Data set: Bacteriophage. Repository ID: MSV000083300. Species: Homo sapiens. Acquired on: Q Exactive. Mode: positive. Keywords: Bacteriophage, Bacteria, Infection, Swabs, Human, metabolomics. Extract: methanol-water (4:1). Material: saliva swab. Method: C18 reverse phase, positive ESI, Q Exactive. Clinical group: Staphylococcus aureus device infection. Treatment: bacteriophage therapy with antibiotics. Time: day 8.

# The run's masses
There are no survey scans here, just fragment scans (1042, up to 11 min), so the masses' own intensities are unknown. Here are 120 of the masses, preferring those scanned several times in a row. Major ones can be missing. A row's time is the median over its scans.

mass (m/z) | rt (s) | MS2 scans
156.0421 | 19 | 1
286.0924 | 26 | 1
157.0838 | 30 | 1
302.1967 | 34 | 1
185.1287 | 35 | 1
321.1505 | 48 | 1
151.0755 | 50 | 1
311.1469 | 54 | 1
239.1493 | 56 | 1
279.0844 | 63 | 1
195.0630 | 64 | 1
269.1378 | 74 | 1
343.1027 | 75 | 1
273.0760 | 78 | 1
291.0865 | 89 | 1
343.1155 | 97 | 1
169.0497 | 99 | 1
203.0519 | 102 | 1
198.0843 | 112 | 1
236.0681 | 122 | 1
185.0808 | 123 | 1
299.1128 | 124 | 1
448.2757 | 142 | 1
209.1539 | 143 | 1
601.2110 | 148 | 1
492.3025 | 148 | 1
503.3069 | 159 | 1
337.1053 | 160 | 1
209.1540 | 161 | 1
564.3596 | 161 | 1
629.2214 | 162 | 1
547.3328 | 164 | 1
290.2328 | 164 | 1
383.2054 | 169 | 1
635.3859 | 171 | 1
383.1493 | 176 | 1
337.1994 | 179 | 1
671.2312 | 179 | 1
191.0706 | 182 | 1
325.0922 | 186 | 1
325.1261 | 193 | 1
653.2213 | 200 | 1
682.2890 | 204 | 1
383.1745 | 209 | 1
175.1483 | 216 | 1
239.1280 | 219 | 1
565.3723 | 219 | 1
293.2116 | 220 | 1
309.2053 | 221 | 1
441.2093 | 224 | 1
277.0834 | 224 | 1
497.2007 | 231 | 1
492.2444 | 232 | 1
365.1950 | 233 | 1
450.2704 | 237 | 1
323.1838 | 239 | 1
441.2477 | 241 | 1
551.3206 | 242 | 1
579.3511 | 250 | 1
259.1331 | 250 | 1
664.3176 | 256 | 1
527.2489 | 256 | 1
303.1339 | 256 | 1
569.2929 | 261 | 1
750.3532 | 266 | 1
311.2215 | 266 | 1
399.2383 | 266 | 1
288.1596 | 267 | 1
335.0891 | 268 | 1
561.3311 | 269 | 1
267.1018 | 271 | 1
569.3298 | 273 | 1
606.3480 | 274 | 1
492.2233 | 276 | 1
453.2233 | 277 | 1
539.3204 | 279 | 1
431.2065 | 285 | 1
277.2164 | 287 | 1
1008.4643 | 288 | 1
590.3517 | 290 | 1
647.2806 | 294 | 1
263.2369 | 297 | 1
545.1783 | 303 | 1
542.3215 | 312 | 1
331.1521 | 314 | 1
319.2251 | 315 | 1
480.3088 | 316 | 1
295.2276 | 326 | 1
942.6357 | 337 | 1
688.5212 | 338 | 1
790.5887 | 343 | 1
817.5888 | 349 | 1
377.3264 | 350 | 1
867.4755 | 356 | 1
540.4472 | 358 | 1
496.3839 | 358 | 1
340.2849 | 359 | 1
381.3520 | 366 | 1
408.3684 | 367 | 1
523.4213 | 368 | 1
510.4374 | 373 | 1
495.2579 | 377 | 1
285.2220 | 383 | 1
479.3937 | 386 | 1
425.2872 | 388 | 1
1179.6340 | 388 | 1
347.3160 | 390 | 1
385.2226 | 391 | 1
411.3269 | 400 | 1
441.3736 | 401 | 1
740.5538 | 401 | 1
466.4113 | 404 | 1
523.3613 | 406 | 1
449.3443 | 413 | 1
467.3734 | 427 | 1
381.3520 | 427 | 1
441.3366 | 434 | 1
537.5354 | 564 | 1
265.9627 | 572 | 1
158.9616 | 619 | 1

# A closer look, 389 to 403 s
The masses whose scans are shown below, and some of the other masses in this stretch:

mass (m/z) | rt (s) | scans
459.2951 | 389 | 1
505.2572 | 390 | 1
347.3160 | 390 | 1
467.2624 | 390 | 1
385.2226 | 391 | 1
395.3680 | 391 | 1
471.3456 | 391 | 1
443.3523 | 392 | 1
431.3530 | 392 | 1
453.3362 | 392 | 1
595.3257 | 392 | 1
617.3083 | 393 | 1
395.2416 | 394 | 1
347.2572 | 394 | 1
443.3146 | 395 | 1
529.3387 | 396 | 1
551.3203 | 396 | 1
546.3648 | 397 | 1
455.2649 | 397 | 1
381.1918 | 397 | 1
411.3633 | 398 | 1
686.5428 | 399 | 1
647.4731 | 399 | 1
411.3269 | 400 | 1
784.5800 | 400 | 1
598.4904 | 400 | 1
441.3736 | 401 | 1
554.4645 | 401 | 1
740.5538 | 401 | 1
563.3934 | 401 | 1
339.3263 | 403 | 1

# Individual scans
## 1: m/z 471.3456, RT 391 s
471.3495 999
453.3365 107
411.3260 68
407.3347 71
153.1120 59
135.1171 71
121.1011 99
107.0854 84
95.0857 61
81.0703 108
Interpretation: Ion formula probably C30H47O4+. A better scan would help confirm this.
Peaks: m/z 471.3495 precursor | m/z 453.3365 C30H45O3+ | m/z 411.3260 C28H43O2+ | m/z 135.1171 C10H15+ | m/z 121.1011 C9H13+ | m/z 107.0854 C8H11+ | m/z 95.0857 C7H11+ | m/z 81.0703 C6H9+

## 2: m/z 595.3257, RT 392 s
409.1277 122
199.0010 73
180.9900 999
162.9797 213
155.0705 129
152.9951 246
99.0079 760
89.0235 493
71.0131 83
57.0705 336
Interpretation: Ion formula probably C28H52O11P+.
Peaks: m/z 409.1277 C16H26O10P+ | m/z 199.0010 C4H8O7P+ | m/z 180.9900 C4H6O6P+ | m/z 162.9797 C4H4O5P+ | m/z 155.0705 C8H11O3+ | m/z 152.9951 C3H6O5P+ | m/z 99.0079 C4H3O3+ | m/z 89.0235 C3H5O3+ | m/z 71.0131 C3H3O2+ | m/z 57.0705 C4H9+

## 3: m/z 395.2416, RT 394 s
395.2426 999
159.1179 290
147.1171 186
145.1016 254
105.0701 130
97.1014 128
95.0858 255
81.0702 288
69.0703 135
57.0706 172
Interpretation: Small ions: 147.1171 C11H15+, 145.1016 C11H13+, 105.0701 C8H9+, 97.1014 C7H13+, 95.0858 C7H11+, 81.0702 C6H9+, 69.0703 C5H9+, 57.0706 C4H9+.

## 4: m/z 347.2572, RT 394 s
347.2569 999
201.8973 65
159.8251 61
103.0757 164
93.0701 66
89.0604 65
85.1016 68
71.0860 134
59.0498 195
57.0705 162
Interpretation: Ion formula probably C20H36NaO3+. This ion alone may not settle the call.
Peaks: m/z 347.2569 precursor | m/z 103.0757 C5H11O2+ | m/z 93.0701 C7H9+ | m/z 85.1016 C6H13+ | m/z 71.0860 C5H11+ | m/z 59.0498 C3H7O+ | m/z 57.0705 C4H9+

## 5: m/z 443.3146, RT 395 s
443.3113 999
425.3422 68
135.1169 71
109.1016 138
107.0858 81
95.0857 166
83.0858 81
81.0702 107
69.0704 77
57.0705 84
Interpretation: Ion formula probably C26H44NaO4+. A better scan would help confirm this.
Ranked candidates for C26H44O4 [M+Na]+: Obeticholic acid, CCC1C(O)C2C3CCC(C(C)CCC(=O)O)C3(C)CCC2C2(C)CCC(O)CC12: 0.14 | something else: 0.86
Peaks: m/z 443.3113 precursor | m/z 135.1169 C10H15+ | m/z 109.1016 C8H13+ | m/z 107.0858 C8H11+ | m/z 95.0857 C7H11+ | m/z 83.0858 C6H11+ | m/z 81.0702 C6H9+ | m/z 69.0704 C5H9+ | m/z 57.0705 C4H9+

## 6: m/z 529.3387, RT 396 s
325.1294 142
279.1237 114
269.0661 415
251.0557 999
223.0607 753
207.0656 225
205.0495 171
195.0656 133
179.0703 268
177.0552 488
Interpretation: Ion formula probably C28H49O9+. This ion alone may not settle the call.
Peaks: m/z 279.1237 C15H19O5+ | m/z 269.0661 C12H13O7+ | m/z 251.0557 C12H11O6+ | m/z 223.0607 C11H11O5+ | m/z 207.0656 C11H11O4+ | m/z 205.0495 C11H9O4+ | m/z 195.0656 C10H11O4+ | m/z 179.0703 C10H11O3+ | m/z 177.0552 C10H9O3+

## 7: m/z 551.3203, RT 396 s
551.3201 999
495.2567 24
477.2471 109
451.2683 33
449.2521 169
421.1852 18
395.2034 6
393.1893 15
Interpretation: Likely formula C28H48O9 ([M+Na]+, ion C28H48NaO9+). This ion alone may not settle the call.
Peaks: m/z 551.3201 precursor | m/z 495.2567 C24H40NaO9+ | m/z 477.2471 C24H38NaO8+ | m/z 449.2521 C23H38NaO7+ | m/z 421.1852 C20H30NaO8+ | m/z 393.1893 C19H30NaO7+

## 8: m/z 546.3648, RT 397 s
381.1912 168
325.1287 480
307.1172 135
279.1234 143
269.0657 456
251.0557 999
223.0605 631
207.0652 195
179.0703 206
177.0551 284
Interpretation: Comes out with scan 7, and together they fit one molecule, C28H48O9, as [M+Na]+ there and [M+NH4]+ here. The ion is then C28H52NO9+.
Peaks: m/z 279.1234 C15H19O5+ | m/z 269.0657 C12H13O7+ | m/z 251.0557 C12H11O6+ | m/z 223.0605 C11H11O5+ | m/z 207.0652 C11H11O4+ | m/z 179.0703 C10H11O3+ | m/z 177.0551 C10H9O3+

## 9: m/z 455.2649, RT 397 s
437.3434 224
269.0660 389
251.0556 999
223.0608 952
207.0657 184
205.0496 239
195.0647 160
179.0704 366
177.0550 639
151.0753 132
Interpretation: Ion formula probably C24H39O8+.
Peaks: m/z 269.0660 C12H13O7+ | m/z 223.0608 C11H11O5+ | m/z 207.0657 C11H11O4+ | m/z 205.0496 C11H9O4+ | m/z 195.0647 C10H11O4+ | m/z 179.0704 C10H11O3+ | m/z 177.0550 C10H9O3+ | m/z 151.0753 C9H11O2+

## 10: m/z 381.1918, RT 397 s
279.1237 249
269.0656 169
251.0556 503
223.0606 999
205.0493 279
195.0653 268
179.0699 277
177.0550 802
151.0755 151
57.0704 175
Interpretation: Ion formula probably C20H29O7+.
Peaks: m/z 279.1237 C15H19O5+ | m/z 269.0656 C12H13O7+ | m/z 251.0556 C12H11O6+ | m/z 223.0606 C11H11O5+ | m/z 205.0493 C11H9O4+ | m/z 195.0653 C10H11O4+ | m/z 179.0699 C10H11O3+ | m/z 177.0550 C10H9O3+ | m/z 151.0755 C9H11O2+ | m/z 57.0704 C4H9+

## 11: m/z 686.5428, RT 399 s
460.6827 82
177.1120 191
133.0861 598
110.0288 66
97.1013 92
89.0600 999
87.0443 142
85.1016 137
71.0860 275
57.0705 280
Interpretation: Tentatively CCCCCCCCCCCCCCCOCCOCCOCCOCCOCCOCCOCCOCCOCCOCCO or a related isomer (C35H72O11, [M+NH4]+).
Ranked candidates for C35H72O11 [M+NH4]+: CCCCCCCCCCCCCCCOCCOCCOCCOCCOCCOCCOCCOCCOCCOCCO: 0.40 | something else: 0.60
Peaks: m/z 177.1120 C8H17O4+ | m/z 133.0861 C6H13O3+ | m/z 97.1013 C7H13+ | m/z 89.0600 C4H9O2+ | m/z 87.0443 C4H7O2+ | m/z 85.1016 C6H13+ | m/z 71.0860 C5H11+ | m/z 57.0705 C4H9+

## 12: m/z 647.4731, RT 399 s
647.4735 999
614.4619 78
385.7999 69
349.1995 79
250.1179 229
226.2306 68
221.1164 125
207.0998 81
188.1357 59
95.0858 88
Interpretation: Ion formula probably C33H68NaO10+. This ion alone may not settle the call.
Peaks: m/z 647.4735 precursor | m/z 95.0858 C7H11+

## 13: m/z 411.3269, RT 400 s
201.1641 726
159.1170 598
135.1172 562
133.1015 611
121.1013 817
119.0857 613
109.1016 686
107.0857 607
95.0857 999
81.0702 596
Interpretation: Formula candidates: C28H43O2+, score 0.80. Assuming C28H43O2+: assigned product ions: 201.1641 C15H21+, 159.1170 C12H15+, 135.1172 C10H15+, 133.1015 C10H13+, 121.1013 C9H13+, 119.0857 C9H11+, 109.1016 C8H13+, 107.0857 C8H11+, 95.0857 C7H11+, 81.0702 C6H9+.

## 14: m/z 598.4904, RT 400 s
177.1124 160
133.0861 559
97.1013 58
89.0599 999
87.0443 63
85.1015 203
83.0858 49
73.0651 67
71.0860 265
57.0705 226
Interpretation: Tentatively CCCCCCCCCCCCCCCOCCOCCOCCOCCOCCOCCOCCOCCO or a related isomer (C31H64O9, [M+NH4]+). Class: Organooxygen compounds.
Peaks: m/z 97.1013 C7H13+ | m/z 87.0443 C4H7O2+ | m/z 85.1015 C6H13+ | m/z 83.0858 C6H11+ | m/z 73.0651 C4H9O+ | m/z 71.0860 C5H11+ | m/z 57.0705 C4H9+

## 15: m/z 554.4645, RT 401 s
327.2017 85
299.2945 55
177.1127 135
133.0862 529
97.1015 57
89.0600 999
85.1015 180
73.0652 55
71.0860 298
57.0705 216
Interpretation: Tentatively CCCCCCCCCCCCCCCOCCOCCOCCOCCOCCOCCOCCO or a related isomer (C29H60O8, [M+NH4]+). Class: Organooxygen compounds.
Peaks: m/z 327.2017 C14H31O8+ | m/z 299.2945 C19H39O2+ | m/z 97.1015 C7H13+ | m/z 85.1015 C6H13+ | m/z 73.0652 C4H9O+ | m/z 71.0860 C5H11+ | m/z 57.0705 C4H9+

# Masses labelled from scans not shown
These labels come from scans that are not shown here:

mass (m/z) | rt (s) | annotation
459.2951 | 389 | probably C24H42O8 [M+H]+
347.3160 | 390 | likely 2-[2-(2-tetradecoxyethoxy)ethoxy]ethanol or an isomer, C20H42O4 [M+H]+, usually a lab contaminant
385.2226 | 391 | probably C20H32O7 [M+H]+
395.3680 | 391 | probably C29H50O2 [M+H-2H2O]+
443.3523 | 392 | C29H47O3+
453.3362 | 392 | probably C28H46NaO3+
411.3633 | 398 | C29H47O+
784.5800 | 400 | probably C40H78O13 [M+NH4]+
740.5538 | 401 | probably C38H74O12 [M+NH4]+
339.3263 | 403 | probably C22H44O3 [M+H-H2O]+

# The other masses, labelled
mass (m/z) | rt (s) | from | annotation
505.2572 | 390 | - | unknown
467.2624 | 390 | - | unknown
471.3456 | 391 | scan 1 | tentatively C30H47O4+
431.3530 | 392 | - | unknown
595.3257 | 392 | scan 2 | tentatively C28H52O11P+
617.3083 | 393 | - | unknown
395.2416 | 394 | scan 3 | unknown
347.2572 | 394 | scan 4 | tentatively C20H36NaO3+
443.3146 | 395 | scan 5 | tentatively C26H44NaO4+
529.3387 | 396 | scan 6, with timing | probably [M+H]+ of the molecule that gives 546.3648 (C28H48O9)
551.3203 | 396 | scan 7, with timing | probably [M+Na]+ of the molecule that gives 546.3648 (C28H48O9)
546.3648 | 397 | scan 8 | probably C28H48O9 [M+NH4]+
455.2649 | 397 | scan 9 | tentatively C24H39O8+
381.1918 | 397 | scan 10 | tentatively C20H29O7+
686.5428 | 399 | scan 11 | tentatively CCCCCCCCCCCCCCCOCCOCCOCCOCCOCCOCCOCCOCCOCCOCCO or an isomer, C35H72O11 [M+NH4]+, usually a lab contaminant
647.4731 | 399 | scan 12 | tentatively C33H68NaO10+
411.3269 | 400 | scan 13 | unknown
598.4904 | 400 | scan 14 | tentatively CCCCCCCCCCCCCCCOCCOCCOCCOCCOCCOCCOCCOCCO or an isomer, C31H64O9 [M+NH4]+, usually a lab contaminant
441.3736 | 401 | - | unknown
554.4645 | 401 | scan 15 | tentatively CCCCCCCCCCCCCCCOCCOCCOCCOCCOCCOCCOCCO or an isomer, C29H60O8 [M+NH4]+, usually a lab contaminant
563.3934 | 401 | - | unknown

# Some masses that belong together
- At 397 s, 3 masses probably come from one molecule, C28H48O9: 546.3648 [M+NH4]+, 529.3387 [M+H]+ and 551.3203 [M+Na]+.